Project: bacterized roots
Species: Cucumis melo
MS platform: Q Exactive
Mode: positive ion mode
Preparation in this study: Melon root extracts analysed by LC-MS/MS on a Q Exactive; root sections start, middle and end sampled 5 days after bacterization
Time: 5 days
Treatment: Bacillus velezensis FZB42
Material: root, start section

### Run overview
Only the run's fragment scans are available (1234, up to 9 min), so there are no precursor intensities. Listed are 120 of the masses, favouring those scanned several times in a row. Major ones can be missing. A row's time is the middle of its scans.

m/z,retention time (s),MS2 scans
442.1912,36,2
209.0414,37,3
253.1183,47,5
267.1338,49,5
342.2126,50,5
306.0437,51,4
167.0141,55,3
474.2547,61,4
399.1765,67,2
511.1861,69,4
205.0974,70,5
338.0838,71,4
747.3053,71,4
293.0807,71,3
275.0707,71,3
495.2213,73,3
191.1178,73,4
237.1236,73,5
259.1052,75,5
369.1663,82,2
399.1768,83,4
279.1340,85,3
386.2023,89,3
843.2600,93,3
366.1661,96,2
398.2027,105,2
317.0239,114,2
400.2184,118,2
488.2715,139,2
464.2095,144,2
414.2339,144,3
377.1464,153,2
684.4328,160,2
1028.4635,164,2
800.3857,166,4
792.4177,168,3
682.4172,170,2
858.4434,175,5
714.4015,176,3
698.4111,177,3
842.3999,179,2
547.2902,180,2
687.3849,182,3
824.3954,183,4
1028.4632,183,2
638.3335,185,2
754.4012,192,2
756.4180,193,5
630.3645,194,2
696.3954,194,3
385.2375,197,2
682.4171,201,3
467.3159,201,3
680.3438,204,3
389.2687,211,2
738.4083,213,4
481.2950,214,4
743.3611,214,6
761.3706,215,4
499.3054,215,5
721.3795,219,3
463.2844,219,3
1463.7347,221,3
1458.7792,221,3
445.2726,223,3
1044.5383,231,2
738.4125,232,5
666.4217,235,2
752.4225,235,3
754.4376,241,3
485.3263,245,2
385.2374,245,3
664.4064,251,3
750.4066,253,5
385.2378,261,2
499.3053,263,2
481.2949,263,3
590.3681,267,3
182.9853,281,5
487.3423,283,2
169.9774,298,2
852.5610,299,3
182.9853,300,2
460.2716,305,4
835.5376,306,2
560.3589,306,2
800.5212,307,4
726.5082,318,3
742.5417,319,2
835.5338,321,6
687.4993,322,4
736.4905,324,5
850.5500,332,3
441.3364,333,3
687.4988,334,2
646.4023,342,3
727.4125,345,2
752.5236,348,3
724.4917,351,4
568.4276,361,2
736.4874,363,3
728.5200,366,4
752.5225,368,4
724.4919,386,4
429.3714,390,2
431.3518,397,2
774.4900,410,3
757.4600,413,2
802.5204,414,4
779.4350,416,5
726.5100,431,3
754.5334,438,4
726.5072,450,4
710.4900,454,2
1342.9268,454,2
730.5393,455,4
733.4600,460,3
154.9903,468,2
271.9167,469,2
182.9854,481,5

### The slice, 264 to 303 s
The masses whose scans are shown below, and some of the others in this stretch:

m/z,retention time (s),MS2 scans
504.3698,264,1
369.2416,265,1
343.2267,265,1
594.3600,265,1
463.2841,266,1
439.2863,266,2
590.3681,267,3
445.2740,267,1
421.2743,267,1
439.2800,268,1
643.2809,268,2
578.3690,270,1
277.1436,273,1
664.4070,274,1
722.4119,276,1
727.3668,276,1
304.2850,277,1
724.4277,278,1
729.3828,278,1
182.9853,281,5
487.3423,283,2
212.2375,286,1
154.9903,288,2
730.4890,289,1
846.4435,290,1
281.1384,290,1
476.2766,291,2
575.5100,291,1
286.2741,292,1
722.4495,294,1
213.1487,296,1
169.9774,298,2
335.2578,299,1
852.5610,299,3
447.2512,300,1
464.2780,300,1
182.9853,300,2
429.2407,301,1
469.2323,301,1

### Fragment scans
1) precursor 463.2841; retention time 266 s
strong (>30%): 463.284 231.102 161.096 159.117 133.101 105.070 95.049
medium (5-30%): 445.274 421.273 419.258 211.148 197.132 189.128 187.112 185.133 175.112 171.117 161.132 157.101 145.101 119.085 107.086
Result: Composition C30H39O4+; not identified further.
Peak formulas, by exact mass:
- 95.049 C6H7O+
- 105.070 C8H9+
- 107.086 C8H11+
- 119.085 C9H11+
- 133.101 C10H13+
- 145.101 C11H13+
- 157.101 C12H13+
- 159.117 C12H15+
- 161.096 C11H13O+
- 161.132 C12H17+
- 171.117 C13H15+
- 175.112 C12H15O+
- 185.133 C14H17+
- 187.112 C13H15O+
- 189.128 C13H17O+
- 197.132 C15H17+
- 211.148 C16H19+
- 231.102 C14H15O3+
- 419.258 C28H35O3+
- 421.273 C28H37O3+
- 445.274 C30H37O3+
- 463.284 C30H39O4+ precursor

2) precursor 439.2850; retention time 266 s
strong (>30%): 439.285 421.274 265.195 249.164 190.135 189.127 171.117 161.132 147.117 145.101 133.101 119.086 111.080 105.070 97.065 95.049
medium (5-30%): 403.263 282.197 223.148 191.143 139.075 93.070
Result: Composition C28H39O4+; not identified further. Class: Steroids and steroid derivatives.
Peak formulas, by exact mass:
- 93.070 C7H9+
- 95.049 C6H7O+
- 97.065 C6H9O+
- 105.070 C8H9+
- 111.080 C7H11O+
- 119.086 C9H11+
- 133.101 C10H13+
- 139.075 C8H11O2+
- 145.101 C11H13+
- 147.117 C11H15+
- 161.132 C12H17+
- 171.117 C13H15+
- 189.127 C13H17O+
- 190.135 C13H18O+•
- 191.143 C13H19O+
- 223.148 C17H19+
- 249.164 C19H21+
- 265.195 C20H25+
- 282.197 C20H26O+•
- 403.263 C28H35O2+
- 421.274 C28H37O3+
- 439.285 C28H39O4+ precursor

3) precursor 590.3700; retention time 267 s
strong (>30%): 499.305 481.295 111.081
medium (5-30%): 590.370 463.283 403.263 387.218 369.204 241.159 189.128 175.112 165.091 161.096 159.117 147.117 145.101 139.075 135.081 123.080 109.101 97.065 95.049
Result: Tentatively CCC(=O)OC(C)(C)C=CC(=O)C(C)(O)C1C(O)CC2(C)C3CC=C4C(CC(O)C(=O)C4(C)C)C3(C)C(=O)CC12C (C33H48O8, [M+NH4]+). Class: Steroids and steroid derivatives.
Peak formulas, by exact mass:
- 95.049 C6H7O+
- 97.065 C6H9O+
- 109.101 C8H13+
- 111.081 C7H11O+
- 123.080 C8H11O+
- 135.081 C9H11O+
- 139.075 C8H11O2+
- 145.101 C11H13+
- 147.117 C11H15+
- 159.117 C12H15+
- 161.096 C11H13O+
- 165.091 C10H13O2+
- 175.112 C12H15O+
- 189.128 C13H17O+
- 241.159 C17H21O+
- 387.218 C23H31O5+
- 463.283 C30H39O4+
- 481.295 C30H41O5+
- 499.305 C30H43O6+
- 590.370 C33H52NO8+ precursor
Chance of each structure for C33H48O8 [M+NH4]+:
- 0.62 CCC(=O)OC(C)(C)C=CC(=O)C(C)(O)C1C(O)CC2(C)C3CC=C4C(CC(O)C(=O)C4(C)C)C3(C)C(=O)CC12C
- 0.38 not listed

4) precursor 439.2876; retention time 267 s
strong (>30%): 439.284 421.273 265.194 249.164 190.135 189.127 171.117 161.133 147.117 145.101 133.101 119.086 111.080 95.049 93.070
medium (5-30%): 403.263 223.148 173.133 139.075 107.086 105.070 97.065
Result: Small ions: 173.133 C13H17+, 171.117 C13H15+, 161.133 C12H17+, 147.117 C11H15+, 145.101 C11H13+, 133.101 C10H13+, 119.086 C9H11+, 111.080 C7H11O+, 107.086 C8H11+, 105.070 C8H9+, 97.065 C6H9O+, 95.049 C6H7O+, 93.070 C7H9+. No formula scored well. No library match.

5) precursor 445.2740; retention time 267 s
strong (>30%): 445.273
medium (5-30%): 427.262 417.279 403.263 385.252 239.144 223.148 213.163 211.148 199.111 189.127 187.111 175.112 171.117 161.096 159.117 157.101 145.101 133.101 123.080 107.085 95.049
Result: Best ion formula, uncertain: C30H37O3+. A better scan would help confirm this.
Peak formulas, by exact mass:
- 95.049 C6H7O+
- 107.085 C8H11+
- 123.080 C8H11O+
- 133.101 C10H13+
- 145.101 C11H13+
- 157.101 C12H13+
- 159.117 C12H15+
- 161.096 C11H13O+
- 171.117 C13H15+
- 175.112 C12H15O+
- 187.111 C13H15O+
- 189.127 C13H17O+
- 211.148 C16H19+
- 213.163 C16H21+
- 223.148 C17H19+
- 239.144 C17H19O+
- 385.252 C28H33O+
- 403.263 C28H35O2+
- 417.279 C29H37O2+
- 427.262 C30H35O2+
- 445.273 C30H37O3+ precursor

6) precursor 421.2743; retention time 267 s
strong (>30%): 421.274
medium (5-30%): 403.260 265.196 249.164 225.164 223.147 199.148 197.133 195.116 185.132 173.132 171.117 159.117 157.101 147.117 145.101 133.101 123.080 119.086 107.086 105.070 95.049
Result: Composition C28H37O3+; not identified further.
Peak formulas, by exact mass:
- 95.049 C6H7O+
- 105.070 C8H9+
- 107.086 C8H11+
- 119.086 C9H11+
- 123.080 C8H11O+
- 133.101 C10H13+
- 145.101 C11H13+
- 147.117 C11H15+
- 157.101 C12H13+
- 159.117 C12H15+
- 171.117 C13H15+
- 173.132 C13H17+
- 185.132 C14H17+
- 195.116 C15H15+
- 197.133 C15H17+
- 199.148 C15H19+
- 223.147 C17H19+
- 225.164 C17H21+
- 249.164 C19H21+
- 265.196 C20H25+
- 421.274 C28H37O3+ precursor

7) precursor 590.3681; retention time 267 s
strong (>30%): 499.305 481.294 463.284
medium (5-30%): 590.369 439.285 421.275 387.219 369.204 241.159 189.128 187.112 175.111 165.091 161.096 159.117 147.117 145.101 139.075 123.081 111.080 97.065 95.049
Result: Tentatively CCC(=O)OC(C)(C)C=CC(=O)C(C)(O)C1C(O)CC2(C)C3CC=C4C(CC(O)C(=O)C4(C)C)C3(C)C(=O)CC12C (C33H48O8, [M+NH4]+). Class: Steroids and steroid derivatives.
Peak formulas, by exact mass:
- 95.049 C6H7O+
- 97.065 C6H9O+
- 111.080 C7H11O+
- 123.081 C8H11O+
- 139.075 C8H11O2+
- 145.101 C11H13+
- 147.117 C11H15+
- 159.117 C12H15+
- 161.096 C11H13O+
- 165.091 C10H13O2+
- 175.111 C12H15O+
- 187.112 C13H15O+
- 189.128 C13H17O+
- 241.159 C17H21O+
- 369.204 C23H29O4+
- 439.285 C28H39O4+
- 463.284 C30H39O4+
- 481.294 C30H41O5+
- 499.305 C30H43O6+
- 590.369 C33H52NO8+ precursor
Chance of each structure for C33H48O8 [M+NH4]+:
- 0.62 CCC(=O)OC(C)(C)C=CC(=O)C(C)(O)C1C(O)CC2(C)C3CC=C4C(CC(O)C(=O)C4(C)C)C3(C)C(=O)CC12C
- 0.38 not listed

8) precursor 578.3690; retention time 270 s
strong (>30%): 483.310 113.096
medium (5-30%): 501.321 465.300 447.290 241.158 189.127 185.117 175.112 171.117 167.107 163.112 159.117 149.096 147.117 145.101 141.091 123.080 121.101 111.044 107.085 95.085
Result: C32H48O8, [M+NH4]+: Dihydrocucurbitacin b or an isomer (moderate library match). CC(=O)OC(C)(C)CCC(=O)C(C)(O)C1C(O)CC2(C)C3CC=C4C(CC(O)C(=O)C4(C)C)C3(C)C(=O)CC12C. Belongs to Steroids and steroid derivatives.
Peak formulas, by exact mass:
- 95.085 C7H11+
- 107.085 C8H11+
- 111.044 C6H7O2+
- 113.096 C7H13O+
- 123.080 C8H11O+
- 141.091 C8H13O2+
- 145.101 C11H13+
- 147.117 C11H15+
- 149.096 C10H13O+
- 159.117 C12H15+
- 163.112 C11H15O+
- 167.107 C10H15O2+
- 171.117 C13H15+
- 175.112 C12H15O+
- 185.117 C10H17O3+
- 189.127 C13H17O+
- 447.290 C30H39O3+
- 465.300 C30H41O4+
- 483.310 C30H43O5+
- 501.321 C30H45O6+

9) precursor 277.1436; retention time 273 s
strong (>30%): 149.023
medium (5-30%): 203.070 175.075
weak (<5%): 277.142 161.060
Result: C16H21O4+; most likely C16H20O4 as [M+H]+. No structure assigned.
Peak formulas, by exact mass:
- 149.023 C8H5O3+
- 175.075 C11H11O2+
- 203.070 C12H11O3+
- 277.142 C16H21O4+ precursor

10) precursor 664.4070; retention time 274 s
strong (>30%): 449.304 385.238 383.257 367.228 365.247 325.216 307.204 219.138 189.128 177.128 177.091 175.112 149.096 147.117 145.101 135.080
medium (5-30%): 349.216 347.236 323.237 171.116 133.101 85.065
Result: C36H58NO10+; most likely C36H54O10 as [M+NH4]+. No structure assigned. Class: Steroids and steroid derivatives.
Peak formulas, by exact mass:
- 85.065 C5H9O+
- 133.101 C10H13+
- 135.080 C9H11O+
- 145.101 C11H13+
- 147.117 C11H15+
- 149.096 C10H13O+
- 171.116 C13H15+
- 175.112 C12H15O+
- 177.091 C11H13O2+
- 177.128 C12H17O+
- 189.128 C13H17O+
- 219.138 C14H19O2+
- 323.237 C23H31O+
- 325.216 C22H29O2+
- 347.236 C25H31O+
- 349.216 C24H29O2+
- 365.247 C25H33O2+
- 367.228 C24H31O3+
- 383.257 C25H35O3+
- 385.238 C24H33O4+

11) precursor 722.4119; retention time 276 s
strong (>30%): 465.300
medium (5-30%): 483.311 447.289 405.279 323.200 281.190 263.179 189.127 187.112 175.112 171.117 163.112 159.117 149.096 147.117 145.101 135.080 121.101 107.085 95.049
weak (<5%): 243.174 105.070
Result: C38H60NO12+; most likely C38H56O12 as [M+NH4]+. No structure assigned. Class: Steroids and steroid derivatives.
Peak formulas, by exact mass:
- 95.049 C6H7O+
- 105.070 C8H9+
- 107.085 C8H11+
- 135.080 C9H11O+
- 145.101 C11H13+
- 147.117 C11H15+
- 149.096 C10H13O+
- 159.117 C12H15+
- 163.112 C11H15O+
- 171.117 C13H15+
- 175.112 C12H15O+
- 187.112 C13H15O+
- 189.127 C13H17O+
- 243.174 C17H23O+
- 263.179 C20H23+
- 281.190 C20H25O+
- 323.200 C22H27O2+
- 405.279 C28H37O2+
- 465.300 C30H41O4+
- 483.311 C30H43O5+
Chance of each structure for C38H56O12 [M+NH4]+:
- 0.14 CC(=O)OC(C)(C)C=CC(=O)C(C)C1C(O)CC2(C)C3CC=C4C(CC(OC5OC(CO)C(O)C(O)C5O)C(=O)C4(C)C)C3(C)C(=O)CC12C (in silico)
- 0.04 CC(=O)OC(C)(C)C=CC(=O)C(C)(O)C1C(O)CC2(C)C3CC=C4C(C=C(OC5OC(CO)C(O)C(O)C5O)C(=O)C4(C)C)C3(C)CCC12C
- 0.82 not listed

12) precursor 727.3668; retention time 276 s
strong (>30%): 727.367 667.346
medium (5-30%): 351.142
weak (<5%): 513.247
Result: Appears at about the same time as scan 11, and together they fit one molecule, C38H56O12, as [M+NH4]+ there and [M+Na]+ here. The ion is then C38H56NaO12+.
Peak formulas, by exact mass:
- 351.142 C16H24NaO7+
- 667.346 C36H52NaO10+
- 727.367 C38H56NaO12+ precursor
Chance of each structure for C38H56O12 [M+Na]+:
- 0.13 CC(=O)OC1CC23CC24CCC(OC2OC(CO)C(O)C(O)C2O)C(C)(C)C4CC=C3C2(C)CC3(O)OC(C(=O)C4OC4(C)C)C(C)C3C12C
- 0.87 not listed

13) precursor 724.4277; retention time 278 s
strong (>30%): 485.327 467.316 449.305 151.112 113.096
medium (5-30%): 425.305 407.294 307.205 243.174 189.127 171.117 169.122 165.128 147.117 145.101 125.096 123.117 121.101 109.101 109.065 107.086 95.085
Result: C38H62NO12+; most likely C38H58O12 as [M+NH4]+. No structure assigned. Class: Steroids and steroid derivatives.
Peak formulas, by exact mass:
- 95.085 C7H11+
- 107.086 C8H11+
- 109.065 C7H9O+
- 109.101 C8H13+
- 113.096 C7H13O+
- 123.117 C9H15+
- 125.096 C8H13O+
- 145.101 C11H13+
- 147.117 C11H15+
- 151.112 C10H15O+
- 165.128 C11H17O+
- 169.122 C10H17O2+
- 171.117 C13H15+
- 189.127 C13H17O+
- 243.174 C17H23O+
- 307.205 C22H27O+
- 407.294 C28H39O2+
- 425.305 C28H41O3+
- 467.316 C30H43O4+
- 485.327 C30H45O5+

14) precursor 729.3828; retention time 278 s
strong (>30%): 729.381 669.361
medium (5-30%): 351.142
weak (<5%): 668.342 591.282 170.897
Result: Appears at about the same time as scan 13, and the two masses fit one molecule, C38H58O12, as [M+NH4]+ there and [M+Na]+ here. That would make the ion C38H58NaO12+.
Peak formulas, by exact mass:
- 351.142 C16H24NaO7+
- 669.361 C36H54NaO10+
- 729.381 C38H58NaO12+ precursor

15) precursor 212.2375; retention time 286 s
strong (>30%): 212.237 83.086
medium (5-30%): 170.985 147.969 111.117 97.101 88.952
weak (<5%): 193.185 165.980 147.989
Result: Composition C14H30N+; not identified further.
Peak formulas, by exact mass:
- 83.086 C6H11+
- 97.101 C7H13+
- 111.117 C8H15+
- 212.237 C14H30N+ precursor

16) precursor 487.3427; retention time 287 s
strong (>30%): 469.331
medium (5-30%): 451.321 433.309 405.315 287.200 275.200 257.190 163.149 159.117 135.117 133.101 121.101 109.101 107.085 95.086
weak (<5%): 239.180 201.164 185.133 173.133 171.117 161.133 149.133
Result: Composition C30H47O5+; not identified further.
Peak formulas, by exact mass:
- 95.086 C7H11+
- 107.085 C8H11+
- 109.101 C8H13+
- 133.101 C10H13+
- 135.117 C10H15+
- 159.117 C12H15+
- 163.149 C12H19+
- 257.190 C18H25O+
- 275.200 C18H27O2+
- 287.200 C19H27O2+
- 405.315 C29H41O+
- 433.309 C30H41O2+
- 451.321 C30H43O3+
- 469.331 C30H45O4+

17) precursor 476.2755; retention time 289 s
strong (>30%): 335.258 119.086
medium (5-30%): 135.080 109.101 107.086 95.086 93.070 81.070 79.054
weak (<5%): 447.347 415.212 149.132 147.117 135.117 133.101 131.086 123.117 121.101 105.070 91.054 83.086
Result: Lipid: LPE 18:3 (C23H42NO7P, [M+H]+).
Peak formulas, by exact mass:
- 79.054 C6H7+
- 81.070 C6H9+
- 91.054 C7H7+
- 93.070 C7H9+
- 95.086 C7H11+
- 107.086 C8H11+
- 109.101 C8H13+
- 119.086 C9H11+
- 135.080 C9H11O+
- 335.258 C21H35O3+

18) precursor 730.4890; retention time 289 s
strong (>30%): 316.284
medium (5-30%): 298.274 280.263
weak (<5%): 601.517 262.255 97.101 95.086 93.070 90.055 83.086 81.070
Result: Formula candidates: C42H68NO9+ 0.77. The first would be C42H67NO9 as [M+H]+. Under C42H68NO9+: fragment formulas: 316.284 C18H38NO3+, 298.274 C18H36NO2+, 280.263 C18H34NO+. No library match.

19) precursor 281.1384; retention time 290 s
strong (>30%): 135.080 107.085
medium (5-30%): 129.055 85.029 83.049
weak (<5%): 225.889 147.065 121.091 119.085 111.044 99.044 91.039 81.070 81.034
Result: Composition C15H21O5+; not identified further.
Peak formulas, by exact mass:
- 83.049 C5H7O+
- 85.029 C4H5O2+
- 107.085 C8H11+
- 129.055 C6H9O3+
- 135.080 C9H11O+
- 147.065 C6H11O4+
Chance of each structure for C15H22O6 [M+H-H2O]+:
- 0.09 Cc1ccc(C2OC(CO)C(O)C(C(O)CO)O2)cc1C
- 0.05 Cc1ccc(C2OCC(O)C(C(O)C(O)CO)O2)c(C)c1
- 0.86 not listed

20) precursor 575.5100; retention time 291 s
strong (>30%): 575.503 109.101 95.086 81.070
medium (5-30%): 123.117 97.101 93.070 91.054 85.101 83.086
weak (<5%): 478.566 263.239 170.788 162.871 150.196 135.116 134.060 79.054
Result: Small ions: 135.116 C10H15+, 123.117 C9H15+, 109.101 C8H13+, 97.101 C7H13+, 95.086 C7H11+, 93.070 C7H9+, 91.054 C7H7+, 85.101 C6H13+, 83.086 C6H11+, 81.070 C6H9+, 79.054 C6H7+. No formula scored well. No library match.

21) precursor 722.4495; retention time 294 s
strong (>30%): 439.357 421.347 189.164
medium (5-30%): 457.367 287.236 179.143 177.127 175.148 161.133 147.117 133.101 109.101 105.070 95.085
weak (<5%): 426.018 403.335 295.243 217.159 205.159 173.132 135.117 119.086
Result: C39H64NO11+; most likely C39H60O11 as [M+NH4]+. No structure assigned.
Peak formulas, by exact mass:
- 95.085 C7H11+
- 105.070 C8H9+
- 109.101 C8H13+
- 119.086 C9H11+
- 133.101 C10H13+
- 147.117 C11H15+
- 161.133 C12H17+
- 173.132 C13H17+
- 175.148 C13H19+
- 177.127 C12H17O+
- 179.143 C12H19O+
- 189.164 C14H21+
- 205.159 C14H21O+
- 217.159 C15H21O+
- 287.236 C20H31O+
- 295.243 C22H31+
- 421.347 C30H45O+
- 439.357 C30H47O2+
- 457.367 C30H49O3+

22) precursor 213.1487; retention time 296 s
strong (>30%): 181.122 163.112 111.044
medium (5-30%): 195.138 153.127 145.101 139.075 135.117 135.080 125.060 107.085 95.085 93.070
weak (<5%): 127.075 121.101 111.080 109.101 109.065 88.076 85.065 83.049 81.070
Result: C12H21O3+; most likely C12H20O3 as [M+H]+. No structure assigned.
Peak formulas, by exact mass:
- 85.065 C5H9O+
- 93.070 C7H9+
- 95.085 C7H11+
- 107.085 C8H11+
- 111.044 C6H7O2+
- 125.060 C7H9O2+
- 135.080 C9H11O+
- 135.117 C10H15+
- 139.075 C8H11O2+
- 145.101 C11H13+
- 153.127 C10H17O+
- 163.112 C11H15O+
- 181.122 C11H17O2+
- 195.138 C12H19O2+
Chance of each structure for C12H20O3 [M+H]+:
- 0.06 3-hexylidene-4-methoxy-5-methyloxolan-2-one, CCCCCC=C1C(=O)OC(C)C1OC
- 0.04 3-hexan-2-yl-4-(methoxymethyl)-2H-furan-5-one, CCCCC(C)C1=C(COC)C(=O)OC1
- 0.04 5-methoxy-3,4-dimethyl-5-pentylfuran-2-one, CCCCCC1(OC)OC(=O)C(C)=C1C
- 0.86 not listed

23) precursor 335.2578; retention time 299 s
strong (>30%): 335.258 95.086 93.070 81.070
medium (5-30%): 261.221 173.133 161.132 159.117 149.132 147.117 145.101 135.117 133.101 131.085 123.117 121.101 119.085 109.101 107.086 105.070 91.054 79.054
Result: Composition C21H35O3+; not identified further.
Peak formulas, by exact mass:
- 79.054 C6H7+
- 81.070 C6H9+
- 91.054 C7H7+
- 93.070 C7H9+
- 95.086 C7H11+
- 105.070 C8H9+
- 107.086 C8H11+
- 109.101 C8H13+
- 119.085 C9H11+
- 123.117 C9H15+
- 131.085 C10H11+
- 133.101 C10H13+
- 135.117 C10H15+
- 145.101 C11H13+
- 147.117 C11H15+
- 149.132 C11H17+
- 159.117 C12H15+
- 161.132 C12H17+
- 173.133 C13H17+
- 261.221 C18H29O+
- 335.258 C21H35O3+ precursor

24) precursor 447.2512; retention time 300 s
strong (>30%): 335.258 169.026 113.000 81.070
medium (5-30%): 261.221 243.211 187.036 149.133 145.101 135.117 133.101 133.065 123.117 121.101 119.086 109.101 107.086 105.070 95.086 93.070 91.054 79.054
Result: C22H40O7P+; most likely C22H39O7P as [M+H]+. No structure assigned. Class: Glycerophospholipids.
Peak formulas, by exact mass:
- 79.054 C6H7+
- 81.070 C6H9+
- 91.054 C7H7+
- 93.070 C7H9+
- 95.086 C7H11+
- 105.070 C8H9+
- 107.086 C8H11+
- 109.101 C8H13+
- 113.000 CH6O4P+
- 119.086 C9H11+
- 123.117 C9H15+
- 133.065 C9H9O+
- 133.101 C10H13+
- 135.117 C10H15+
- 145.101 C11H13+
- 149.133 C11H17+
- 169.026 C4H10O5P+
- 187.036 C4H12O6P+
- 243.211 C18H27+
- 261.221 C18H29O+
- 335.258 C21H35O3+
Chance of each structure for C22H39O7P [M+H]+:
- 0.11 CCC=CCC=CCC=CCCCCCCCC(=O)OCC(O)COP(=O)(O)OC (in silico)
- 0.04 CCC=CCC=CCC=CCCCCCCCC(=O)OC(CO)COP(=O)(O)OC (in silico)
- 0.85 not listed

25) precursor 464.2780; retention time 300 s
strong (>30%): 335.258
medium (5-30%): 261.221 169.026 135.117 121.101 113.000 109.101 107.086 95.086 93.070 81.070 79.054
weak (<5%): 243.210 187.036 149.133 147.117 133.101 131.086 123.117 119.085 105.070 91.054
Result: Comes out with scan 24, and the two masses fit one molecule, C22H39O7P, as [M+H]+ there and [M+NH4]+ here. The ion is then C22H43NO7P+.
Peak formulas, by exact mass:
- 79.054 C6H7+
- 81.070 C6H9+
- 91.054 C7H7+
- 93.070 C7H9+
- 95.086 C7H11+
- 107.086 C8H11+
- 109.101 C8H13+
- 113.000 CH6O4P+
- 119.085 C9H11+
- 123.117 C9H15+
- 135.117 C10H15+
- 149.133 C11H17+
- 169.026 C4H10O5P+
- 261.221 C18H29O+
- 335.258 C21H35O3+

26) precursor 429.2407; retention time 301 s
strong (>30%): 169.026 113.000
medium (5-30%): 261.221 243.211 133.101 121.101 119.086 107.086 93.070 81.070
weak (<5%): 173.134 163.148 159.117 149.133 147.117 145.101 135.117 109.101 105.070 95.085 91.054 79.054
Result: Composition C22H38O6P+; not identified further. This ion alone may not settle the call.
Peak formulas, by exact mass:
- 81.070 C6H9+
- 93.070 C7H9+
- 107.086 C8H11+
- 113.000 CH6O4P+
- 119.086 C9H11+
- 133.101 C10H13+
- 149.133 C11H17+
- 169.026 C4H10O5P+
- 243.211 C18H27+
- 261.221 C18H29O+

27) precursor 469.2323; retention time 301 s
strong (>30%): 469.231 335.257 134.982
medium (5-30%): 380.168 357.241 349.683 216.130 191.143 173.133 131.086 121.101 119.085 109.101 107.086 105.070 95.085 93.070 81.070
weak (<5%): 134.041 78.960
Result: Elutes with scan 24, and the two masses fit one molecule, C22H39O7P, as [M+H]+ there and [M+Na]+ here. That would make the ion C22H39NaO7P+.
Peak formulas, by exact mass:
- 81.070 C6H9+
- 93.070 C7H9+
- 95.085 C7H11+
- 105.070 C8H9+
- 107.086 C8H11+
- 109.101 C8H13+
- 119.085 C9H11+
- 131.086 C10H11+
- 134.982 CH5NaO4P+
- 173.133 C13H17+
- 191.143 C13H19O+
- 469.231 C22H39NaO7P+ precursor

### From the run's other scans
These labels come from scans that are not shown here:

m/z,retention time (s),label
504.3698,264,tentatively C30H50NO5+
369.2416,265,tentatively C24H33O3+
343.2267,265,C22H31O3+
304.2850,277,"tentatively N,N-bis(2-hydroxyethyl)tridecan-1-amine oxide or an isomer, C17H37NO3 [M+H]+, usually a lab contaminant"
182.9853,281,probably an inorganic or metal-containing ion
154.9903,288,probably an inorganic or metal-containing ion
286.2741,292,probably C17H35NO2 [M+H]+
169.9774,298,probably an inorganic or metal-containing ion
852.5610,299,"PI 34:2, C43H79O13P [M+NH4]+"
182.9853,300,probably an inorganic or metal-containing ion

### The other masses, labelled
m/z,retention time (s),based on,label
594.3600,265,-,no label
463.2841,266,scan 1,C30H39O4+
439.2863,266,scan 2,C28H39O4+
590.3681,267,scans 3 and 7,"tentatively CCC(=O)OC(C)(C)C=CC(=O)C(C)(O)C1C(O)CC2(C)C3CC=C4C(CC(O)C(=O)C4(C)C)C3(C)C(=O)CC12C, C33H48O8 [M+NH4]+"
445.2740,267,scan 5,tentatively C30H37O3+
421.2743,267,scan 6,C28H37O3+
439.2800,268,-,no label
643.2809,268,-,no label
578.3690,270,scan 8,"tentatively Dihydrocucurbitacin b or an isomer, C32H48O8 [M+NH4]+"
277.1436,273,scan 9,probably C16H20O4 [M+H]+
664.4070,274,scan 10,probably C36H54O10 [M+NH4]+
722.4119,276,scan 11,probably C38H56O12 [M+NH4]+
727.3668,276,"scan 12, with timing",probably [M+Na]+ of the molecule that gives 722.4119 (C38H56O12)
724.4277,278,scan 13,probably C38H58O12 [M+NH4]+
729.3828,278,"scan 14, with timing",probably [M+Na]+ of the molecule that gives 724.4277 (C38H58O12)
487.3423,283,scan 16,C30H47O5+
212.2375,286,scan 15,C14H30N+
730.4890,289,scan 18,no label
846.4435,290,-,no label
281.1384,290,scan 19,C15H21O5+
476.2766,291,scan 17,"LPE 18:3, C23H42NO7P [M+H]+"
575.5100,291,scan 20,no label
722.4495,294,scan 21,probably C39H60O11 [M+NH4]+
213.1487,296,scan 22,probably C12H20O3 [M+H]+
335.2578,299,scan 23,C21H35O3+
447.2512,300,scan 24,probably C22H39O7P [M+H]+
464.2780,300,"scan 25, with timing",probably [M+NH4]+ of the molecule that gives 447.2512 (C22H39O7P)
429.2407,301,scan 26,probably C22H38O6P+
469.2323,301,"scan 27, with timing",probably [M+Na]+ of the molecule that gives 447.2512 (C22H39O7P)

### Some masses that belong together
- At 276 s, 2 masses probably come from one molecule, C38H56O12: 722.4119 [M+NH4]+ and 727.3668 [M+Na]+.
- At 278 s, 2 masses probably come from one molecule, C38H58O12: 724.4277 [M+NH4]+ and 729.3828 [M+Na]+.
- At 300 s, 3 masses probably come from one molecule, C22H39O7P: 447.2512 [M+H]+, 469.2323 [M+Na]+ and 464.2780 [M+NH4]+.